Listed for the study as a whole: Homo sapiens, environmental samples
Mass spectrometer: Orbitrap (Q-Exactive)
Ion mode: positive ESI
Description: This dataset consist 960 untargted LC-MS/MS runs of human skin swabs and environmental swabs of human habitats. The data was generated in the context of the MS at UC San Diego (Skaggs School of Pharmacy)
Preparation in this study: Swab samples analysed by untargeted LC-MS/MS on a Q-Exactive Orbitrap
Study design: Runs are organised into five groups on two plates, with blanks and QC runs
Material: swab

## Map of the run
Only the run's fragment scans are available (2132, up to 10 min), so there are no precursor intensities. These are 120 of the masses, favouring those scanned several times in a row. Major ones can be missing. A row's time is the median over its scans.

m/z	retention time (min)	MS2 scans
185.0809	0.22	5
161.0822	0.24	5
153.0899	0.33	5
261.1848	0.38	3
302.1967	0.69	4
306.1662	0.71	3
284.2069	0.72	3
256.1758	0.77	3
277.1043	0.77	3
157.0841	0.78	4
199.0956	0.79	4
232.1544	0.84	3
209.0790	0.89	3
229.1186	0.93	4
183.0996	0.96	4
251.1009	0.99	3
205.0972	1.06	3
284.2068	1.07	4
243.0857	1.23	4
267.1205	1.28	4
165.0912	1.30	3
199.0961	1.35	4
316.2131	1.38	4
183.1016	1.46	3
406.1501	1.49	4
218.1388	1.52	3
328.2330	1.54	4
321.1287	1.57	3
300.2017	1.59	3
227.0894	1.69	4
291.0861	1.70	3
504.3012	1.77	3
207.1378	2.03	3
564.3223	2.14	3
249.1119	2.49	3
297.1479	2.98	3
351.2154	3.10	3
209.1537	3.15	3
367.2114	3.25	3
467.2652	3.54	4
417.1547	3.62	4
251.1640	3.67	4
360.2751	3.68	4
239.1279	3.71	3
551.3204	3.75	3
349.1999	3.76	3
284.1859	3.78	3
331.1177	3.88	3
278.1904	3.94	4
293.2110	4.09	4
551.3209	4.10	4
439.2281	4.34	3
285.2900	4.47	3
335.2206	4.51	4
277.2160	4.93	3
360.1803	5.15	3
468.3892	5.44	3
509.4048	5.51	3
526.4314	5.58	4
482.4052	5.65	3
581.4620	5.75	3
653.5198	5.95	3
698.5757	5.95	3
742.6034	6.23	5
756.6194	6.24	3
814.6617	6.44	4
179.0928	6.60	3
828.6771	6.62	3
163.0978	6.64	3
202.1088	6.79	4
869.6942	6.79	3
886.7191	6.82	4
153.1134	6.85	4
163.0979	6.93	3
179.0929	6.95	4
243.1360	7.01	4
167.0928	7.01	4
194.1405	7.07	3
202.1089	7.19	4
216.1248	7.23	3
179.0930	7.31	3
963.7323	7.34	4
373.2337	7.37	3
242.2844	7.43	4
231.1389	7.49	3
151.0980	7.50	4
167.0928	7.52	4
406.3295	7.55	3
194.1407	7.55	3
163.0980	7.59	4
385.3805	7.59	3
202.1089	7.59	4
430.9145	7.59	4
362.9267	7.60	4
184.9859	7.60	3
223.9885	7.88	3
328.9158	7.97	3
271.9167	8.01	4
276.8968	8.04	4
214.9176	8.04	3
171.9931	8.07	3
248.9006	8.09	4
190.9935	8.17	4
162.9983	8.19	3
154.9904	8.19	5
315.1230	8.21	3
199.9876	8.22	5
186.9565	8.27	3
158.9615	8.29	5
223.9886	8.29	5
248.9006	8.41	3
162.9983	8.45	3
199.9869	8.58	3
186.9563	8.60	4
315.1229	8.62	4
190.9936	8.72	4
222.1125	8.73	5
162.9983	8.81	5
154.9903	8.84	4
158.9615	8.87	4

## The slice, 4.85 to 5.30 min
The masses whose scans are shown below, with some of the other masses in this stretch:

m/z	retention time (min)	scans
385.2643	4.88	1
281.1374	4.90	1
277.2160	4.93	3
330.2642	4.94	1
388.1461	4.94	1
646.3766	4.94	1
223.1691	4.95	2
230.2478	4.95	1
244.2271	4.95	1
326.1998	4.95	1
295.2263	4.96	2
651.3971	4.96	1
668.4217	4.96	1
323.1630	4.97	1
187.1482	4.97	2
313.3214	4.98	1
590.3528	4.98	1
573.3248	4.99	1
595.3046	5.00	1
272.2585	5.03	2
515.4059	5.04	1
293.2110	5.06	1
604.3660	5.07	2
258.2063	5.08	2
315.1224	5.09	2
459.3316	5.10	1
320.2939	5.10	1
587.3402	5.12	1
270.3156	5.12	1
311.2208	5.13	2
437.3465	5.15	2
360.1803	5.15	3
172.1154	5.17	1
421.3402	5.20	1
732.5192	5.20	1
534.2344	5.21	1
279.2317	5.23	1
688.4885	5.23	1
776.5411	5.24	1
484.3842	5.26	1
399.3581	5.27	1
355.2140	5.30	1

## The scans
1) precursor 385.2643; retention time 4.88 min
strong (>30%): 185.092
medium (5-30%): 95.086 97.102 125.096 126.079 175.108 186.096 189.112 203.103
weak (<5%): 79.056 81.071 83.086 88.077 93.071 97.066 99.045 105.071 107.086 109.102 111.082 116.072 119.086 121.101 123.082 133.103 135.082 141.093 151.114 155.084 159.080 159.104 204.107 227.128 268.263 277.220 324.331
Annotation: Low-mass fragments fit 125.096 C8H13O+, 97.102 C7H13+, 95.086 C7H11+. Formula: undetermined. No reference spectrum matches.

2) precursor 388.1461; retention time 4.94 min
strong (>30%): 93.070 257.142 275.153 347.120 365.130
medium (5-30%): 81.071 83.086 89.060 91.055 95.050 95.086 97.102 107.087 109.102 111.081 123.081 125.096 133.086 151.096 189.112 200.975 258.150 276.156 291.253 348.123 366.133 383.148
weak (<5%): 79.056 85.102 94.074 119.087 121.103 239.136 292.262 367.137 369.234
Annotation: Low-mass fragments fit 133.086 C6H13O3+, 125.096 C8H13O+, 123.081 C8H11O+, 111.081 C7H11O+, 109.102 C8H13+, 97.102 C7H13+, 95.086 C7H11+, 95.050 C6H7O+, 93.070 C7H9+, 91.055 C7H7+, 89.060 C4H9O2+, 83.086 C6H11+, 81.071 C6H9+. Commonly read as 89.060 (polyethylene glycol unit), though other structures fit. Formula: undetermined. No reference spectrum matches.

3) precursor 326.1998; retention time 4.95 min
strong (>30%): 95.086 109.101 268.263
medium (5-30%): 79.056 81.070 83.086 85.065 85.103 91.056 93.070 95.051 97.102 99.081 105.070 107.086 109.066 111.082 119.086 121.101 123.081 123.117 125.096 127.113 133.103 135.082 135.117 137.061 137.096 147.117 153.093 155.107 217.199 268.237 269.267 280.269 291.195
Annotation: Low-mass fragments fit 147.117 C11H15+, 137.096 C9H13O+, 135.117 C10H15+, 125.096 C8H13O+, 123.117 C9H15+, 123.081 C8H11O+, 121.101 C9H13+, 119.086 C9H11+, 109.101 C8H13+, 107.086 C8H11+, 105.070 C8H9+, 99.081 C6H11O+, 97.102 C7H13+, 95.086 C7H11+, 93.070 C7H9+, 85.065 C5H9O+, 83.086 C6H11+, 81.070 C6H9+. Formula: undetermined. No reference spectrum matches.

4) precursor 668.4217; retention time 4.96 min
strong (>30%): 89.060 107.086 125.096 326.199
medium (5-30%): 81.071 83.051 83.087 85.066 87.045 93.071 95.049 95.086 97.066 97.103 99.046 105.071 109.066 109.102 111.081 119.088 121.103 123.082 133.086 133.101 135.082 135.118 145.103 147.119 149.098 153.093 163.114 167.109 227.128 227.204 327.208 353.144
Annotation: Low-mass fragments fit 133.101 C10H13+, 133.086 C6H13O3+, 125.096 C8H13O+, 111.081 C7H11O+, 109.102 C8H13+, 107.086 C8H11+, 95.086 C7H11+, 95.049 C6H7O+, 89.060 C4H9O2+. Commonly read as 133.086 (polyethylene glycol unit), 89.060 (polyethylene glycol unit), though other structures fit. Formula: undetermined. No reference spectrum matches.

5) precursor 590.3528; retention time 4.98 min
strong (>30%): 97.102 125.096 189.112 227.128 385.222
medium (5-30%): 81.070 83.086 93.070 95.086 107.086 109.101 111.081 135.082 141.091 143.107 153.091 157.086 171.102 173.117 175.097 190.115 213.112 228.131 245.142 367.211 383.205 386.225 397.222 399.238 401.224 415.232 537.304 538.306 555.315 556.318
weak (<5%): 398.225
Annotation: Tentative composition C29H52NO11+.
Fragment ions: m/z 81.070 C6H9+; m/z 83.086 C6H11+; m/z 93.070 C7H9+; m/z 95.086 C7H11+; m/z 97.102 C7H13+; m/z 107.086 C8H11+; m/z 109.101 C8H13+; m/z 111.081 C7H11O+; m/z 125.096 C8H13O+; m/z 141.091 C8H13O2+; m/z 143.107 C8H15O2+; m/z 153.091 C9H13O2+; m/z 157.086 C8H13O3+; m/z 171.102 C9H15O3+; m/z 173.117 C9H17O3+; m/z 175.097 C8H15O4+; m/z 189.112 C9H17O4+; m/z 213.112 C11H17O4+; m/z 227.128 C12H19O4+; m/z 245.142 C15H19NO2+•; m/z 367.211 C20H31O6+; m/z 383.205 C20H31O7+; m/z 385.222 C20H33O7+; m/z 397.222 C21H33O7+ loss of C8H19NO4; m/z 399.238 C21H35O7+ loss of C8H17NO4; m/z 415.232 C21H35O8+ loss of C8H17NO3; m/z 555.315 C29H47O10+ loss of H2O + NH3

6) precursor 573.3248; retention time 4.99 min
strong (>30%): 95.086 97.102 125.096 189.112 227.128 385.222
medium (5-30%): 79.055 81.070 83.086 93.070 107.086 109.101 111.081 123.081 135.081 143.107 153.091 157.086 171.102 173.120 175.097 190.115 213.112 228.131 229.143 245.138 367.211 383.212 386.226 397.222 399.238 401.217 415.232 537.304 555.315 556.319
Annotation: Tentative composition C29H49O11+. Another ion of the same compound would help confirm this. Confidence 0.53.
Fragment ions: m/z 79.055 C6H7+; m/z 81.070 C6H9+; m/z 83.086 C6H11+; m/z 93.070 C7H9+; m/z 95.086 C7H11+; m/z 97.102 C7H13+; m/z 107.086 C8H11+; m/z 109.101 C8H13+; m/z 111.081 C7H11O+; m/z 123.081 C8H11O+; m/z 125.096 C8H13O+; m/z 135.081 C9H11O+; m/z 143.107 C8H15O2+; m/z 153.091 C9H13O2+; m/z 157.086 C8H13O3+; m/z 171.102 C9H15O3+; m/z 175.097 C8H15O4+; m/z 189.112 C9H17O4+; m/z 213.112 C11H17O4+; m/z 227.128 C12H19O4+; m/z 229.143 C12H21O4+; m/z 245.138 C12H21O5+; m/z 367.211 C20H31O6+; m/z 385.222 C20H33O7+ loss of C9H16O4; m/z 397.222 C21H33O7+ loss of C8H16O4; m/z 399.238 C21H35O7+ loss of C8H14O4; m/z 401.217 C20H33O8+ loss of C9H16O3; m/z 415.232 C21H35O8+ loss of C8H14O3; m/z 555.315 C29H47O10+ loss of H2O

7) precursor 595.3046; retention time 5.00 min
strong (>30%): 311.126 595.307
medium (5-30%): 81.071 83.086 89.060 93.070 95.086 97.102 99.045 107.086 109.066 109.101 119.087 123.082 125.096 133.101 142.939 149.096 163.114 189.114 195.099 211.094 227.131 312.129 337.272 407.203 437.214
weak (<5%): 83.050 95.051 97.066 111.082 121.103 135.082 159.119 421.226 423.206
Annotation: Low-mass fragments fit 149.096 C10H13O+, 133.101 C10H13+, 125.096 C8H13O+, 109.101 C8H13+, 107.086 C8H11+, 99.045 C5H7O2+, 95.086 C7H11+, 93.070 C7H9+, 89.060 C4H9O2+, 83.086 C6H11+, 81.071 C6H9+. Commonly read as 89.060 (polyethylene glycol unit), though other structures fit. Formula: undetermined. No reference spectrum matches.

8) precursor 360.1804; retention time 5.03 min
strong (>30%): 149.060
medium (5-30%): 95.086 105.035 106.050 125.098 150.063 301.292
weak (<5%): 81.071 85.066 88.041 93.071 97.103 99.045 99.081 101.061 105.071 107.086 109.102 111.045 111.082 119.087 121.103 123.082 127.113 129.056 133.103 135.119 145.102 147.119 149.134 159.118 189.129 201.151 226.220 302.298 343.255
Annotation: Tentative composition C20H26NO5+. This scan alone may not settle the call. Confidence 0.76.
Fragment ions: m/z 95.086 C7H11+; m/z 107.086 C8H11+; m/z 109.102 C8H13+; m/z 149.060 C9H9O2+

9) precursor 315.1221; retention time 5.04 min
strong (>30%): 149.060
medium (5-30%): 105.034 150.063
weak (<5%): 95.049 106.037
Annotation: Likely Diethylene glycol dibenzoate, O=C(OCCOCCOC(=O)c1ccccc1)c1ccccc1 or a close isomer (C18H18O5, [M+H]+). Confidence 0.89.
Candidates for C18H18O5 [M+H]+, with the chance of each: Diethylene glycol dibenzoate, O=C(OCCOCCOC(=O)c1ccccc1)c1ccccc1 (0.42); something else (0.58)
Fragment ions: m/z 105.034 C7H5O+; m/z 149.060 C9H9O2+ loss of C9H10O3

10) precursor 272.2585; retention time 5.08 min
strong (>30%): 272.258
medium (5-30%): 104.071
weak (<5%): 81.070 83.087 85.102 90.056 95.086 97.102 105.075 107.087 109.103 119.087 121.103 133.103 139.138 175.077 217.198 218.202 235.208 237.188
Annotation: The ion is C16H34NO2+. This scan alone may not settle the call. Confidence 0.92.
Fragment ions: m/z 81.070 C6H9+; m/z 85.102 C6H13+ loss of C10H21NO2; m/z 95.086 C7H11+; m/z 104.071 C4H10NO2+ loss of C12H24; m/z 272.258 precursor

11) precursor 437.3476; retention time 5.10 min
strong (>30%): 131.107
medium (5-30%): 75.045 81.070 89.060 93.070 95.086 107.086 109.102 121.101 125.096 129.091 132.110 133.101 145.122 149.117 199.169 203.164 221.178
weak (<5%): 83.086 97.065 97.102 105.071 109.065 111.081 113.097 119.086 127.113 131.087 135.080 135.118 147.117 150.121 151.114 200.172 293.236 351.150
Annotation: Ion C23H49O7+, likely [M+H]+ of C23H48O7; structure open. Confidence 0.89. Class: Organooxygen compounds. This scan alone may not settle the call.
Candidates for C23H48O7 [M+H]+, with the chance of each: CCCCCCCCCCCOCCOCCOCCOCCOCCOCCO (0.38); something else (0.62)
Fragment ions: m/z 75.045 C3H7O2+; m/z 81.070 C6H9+; m/z 83.086 C6H11+; m/z 89.060 C4H9O2+; m/z 93.070 C7H9+; m/z 95.086 C7H11+; m/z 107.086 C8H11+; m/z 109.102 C8H13+; m/z 111.081 C7H11O+; m/z 121.101 C9H13+; m/z 125.096 C8H13O+; m/z 129.091 C7H13O2+; m/z 131.107 C7H15O2+; m/z 133.101 C10H13+; m/z 145.122 C8H17O2+; m/z 147.117 C11H15+; m/z 149.117 C7H17O3+; m/z 199.169 C12H23O2+; m/z 203.164 C11H23O3+

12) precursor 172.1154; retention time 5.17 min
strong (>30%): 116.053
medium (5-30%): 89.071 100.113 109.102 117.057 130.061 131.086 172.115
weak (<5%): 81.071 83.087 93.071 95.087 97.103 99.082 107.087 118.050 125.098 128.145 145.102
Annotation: Ion C9H18NS+, likely [M+H]+ of C9H17NS; structure open. Confidence 0.84.
Fragment ions: m/z 100.113 C6H14N+ loss of C3H4S; m/z 109.102 C8H13+ loss of CH5NS; m/z 116.053 C5H10NS+ loss of C4H8; m/z 172.115 precursor

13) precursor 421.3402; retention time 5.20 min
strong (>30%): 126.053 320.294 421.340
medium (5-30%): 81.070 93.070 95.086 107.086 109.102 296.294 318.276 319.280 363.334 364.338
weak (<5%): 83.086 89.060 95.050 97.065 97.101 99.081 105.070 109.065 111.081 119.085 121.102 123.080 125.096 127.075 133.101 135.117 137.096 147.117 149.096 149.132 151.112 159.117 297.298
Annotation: Tentative composition C23H46N2NaO3+. Another ion of the same compound would help confirm this. Confidence 0.57.
Fragment ions: m/z 81.070 C6H9+; m/z 93.070 C7H9+; m/z 95.086 C7H11+; m/z 107.086 C8H11+; m/z 109.102 C8H13+; m/z 119.085 C9H11+; m/z 121.102 C9H13+; m/z 126.053 C4H9NNaO2+; m/z 133.101 C10H13+; m/z 296.294 C19H38NO+ loss of C4H8NNaO2; m/z 318.276 C19H37NNaO+ loss of C4H9NO2; m/z 320.294 C21H38NO+; m/z 363.334 C21H44N2NaO+ loss of C2H2O2; m/z 421.340 precursor

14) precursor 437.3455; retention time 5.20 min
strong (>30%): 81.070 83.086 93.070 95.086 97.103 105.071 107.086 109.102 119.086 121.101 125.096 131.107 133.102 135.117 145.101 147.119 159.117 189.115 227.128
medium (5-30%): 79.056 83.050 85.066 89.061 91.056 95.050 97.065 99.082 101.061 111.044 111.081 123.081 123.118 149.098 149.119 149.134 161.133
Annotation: Tentative composition C23H49O7+. This scan alone may not settle the call. Confidence 0.64.
Candidates for C23H48O7 [M+H]+, with the chance of each: CCCCCCCCCCCOCCOCCOCCOCCOCCOCCO (0.32); something else (0.68)
Fragment ions: m/z 81.070 C6H9+; m/z 83.050 C5H7O+; m/z 83.086 C6H11+; m/z 93.070 C7H9+; m/z 95.086 C7H11+; m/z 97.065 C6H9O+; m/z 107.086 C8H11+; m/z 109.102 C8H13+; m/z 111.044 C6H7O2+; m/z 111.081 C7H11O+; m/z 119.086 C9H11+; m/z 121.101 C9H13+; m/z 123.081 C8H11O+; m/z 125.096 C8H13O+; m/z 131.107 C7H15O2+; m/z 133.102 C10H13+; m/z 135.117 C10H15+; m/z 145.101 C11H13+; m/z 159.117 C12H15+; m/z 161.133 C12H17+; m/z 227.128 C12H19O4+

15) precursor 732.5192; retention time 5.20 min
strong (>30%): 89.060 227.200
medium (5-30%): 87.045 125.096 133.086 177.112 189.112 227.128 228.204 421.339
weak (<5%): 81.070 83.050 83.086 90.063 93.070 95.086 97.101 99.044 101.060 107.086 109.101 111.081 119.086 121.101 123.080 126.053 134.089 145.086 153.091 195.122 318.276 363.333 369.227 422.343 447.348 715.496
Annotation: Tentative composition C36H75O14+. The selected precursor is its M+1 isotope peak. Confidence 0.58.

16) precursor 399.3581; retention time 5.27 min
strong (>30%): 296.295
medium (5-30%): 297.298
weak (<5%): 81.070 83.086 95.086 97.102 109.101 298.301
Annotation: Likely pendecamaine, CCCCCCCCCCCCCCCC(=O)NCCC[N+](C)(C)CC(=O)[O-] or a close isomer (C23H46N2O3, [M+H]+). Confidence 0.80. Class: Carboxylic acids and derivatives.
Fragment ions: m/z 296.295 C19H38NO+ loss of C4H9NO2

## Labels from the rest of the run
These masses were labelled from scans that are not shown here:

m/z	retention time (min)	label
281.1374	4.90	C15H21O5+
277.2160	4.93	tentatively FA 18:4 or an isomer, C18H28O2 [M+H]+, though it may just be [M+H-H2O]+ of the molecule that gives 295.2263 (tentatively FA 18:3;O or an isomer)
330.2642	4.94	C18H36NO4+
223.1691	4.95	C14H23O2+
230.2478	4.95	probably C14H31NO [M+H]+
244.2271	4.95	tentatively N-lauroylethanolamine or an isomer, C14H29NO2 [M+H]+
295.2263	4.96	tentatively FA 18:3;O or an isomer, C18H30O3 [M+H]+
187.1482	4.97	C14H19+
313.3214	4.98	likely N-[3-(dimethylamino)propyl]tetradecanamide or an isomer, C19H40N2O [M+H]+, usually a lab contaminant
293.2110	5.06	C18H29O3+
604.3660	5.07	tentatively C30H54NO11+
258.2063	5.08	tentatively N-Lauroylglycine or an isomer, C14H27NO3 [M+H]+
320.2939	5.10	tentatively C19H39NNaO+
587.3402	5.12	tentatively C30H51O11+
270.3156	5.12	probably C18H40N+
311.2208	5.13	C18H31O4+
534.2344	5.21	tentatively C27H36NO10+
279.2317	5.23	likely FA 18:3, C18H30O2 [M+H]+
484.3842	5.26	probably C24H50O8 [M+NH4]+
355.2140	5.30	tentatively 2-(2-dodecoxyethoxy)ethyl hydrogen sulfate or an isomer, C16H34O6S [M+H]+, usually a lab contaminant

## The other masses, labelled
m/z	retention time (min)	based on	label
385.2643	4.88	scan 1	unlabelled
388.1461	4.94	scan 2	unlabelled
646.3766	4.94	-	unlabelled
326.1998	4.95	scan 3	unlabelled
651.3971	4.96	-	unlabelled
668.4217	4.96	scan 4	unlabelled
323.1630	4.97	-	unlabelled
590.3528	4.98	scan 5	tentatively C29H52NO11+
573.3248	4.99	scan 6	tentatively C29H49O11+
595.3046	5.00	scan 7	unlabelled
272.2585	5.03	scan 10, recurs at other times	probably C16H34NO2+ (perhaps background, or a peak's tail)
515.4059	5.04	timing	probably [2M+H]+ of the molecule that gives 258.2063 (tentatively N-Lauroylglycine or an isomer)
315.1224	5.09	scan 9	likely Diethylene glycol dibenzoate or an isomer, C18H18O5 [M+H]+, usually a lab contaminant
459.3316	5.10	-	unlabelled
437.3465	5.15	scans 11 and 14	probably C23H48O7 [M+H]+
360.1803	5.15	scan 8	tentatively C20H26NO5+
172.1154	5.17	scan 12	probably C9H17NS [M+H]+
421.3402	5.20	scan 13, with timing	probably [M+Na]+ of the molecule that gives 399.3581 (likely pendecamaine or an isomer), usually a lab contaminant
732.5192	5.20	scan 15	perhaps an isotope peak of C36H75O14+
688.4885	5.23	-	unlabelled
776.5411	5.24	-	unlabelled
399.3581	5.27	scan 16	likely pendecamaine or an isomer, C23H46N2O3 [M+H]+, usually a lab contaminant

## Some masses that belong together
- At 5.08 min, 2 masses probably come from one molecule, tentatively N-Lauroylglycine or an isomer (C14H27NO3): 258.2063 [M+H]+ and 515.4059 [2M+H]+.
- At 5.27 min, 2 masses probably come from one molecule, likely pendecamaine or an isomer (C23H46N2O3), usually a lab contaminant: 399.3581 [M+H]+ and 421.3402 [M+Na]+.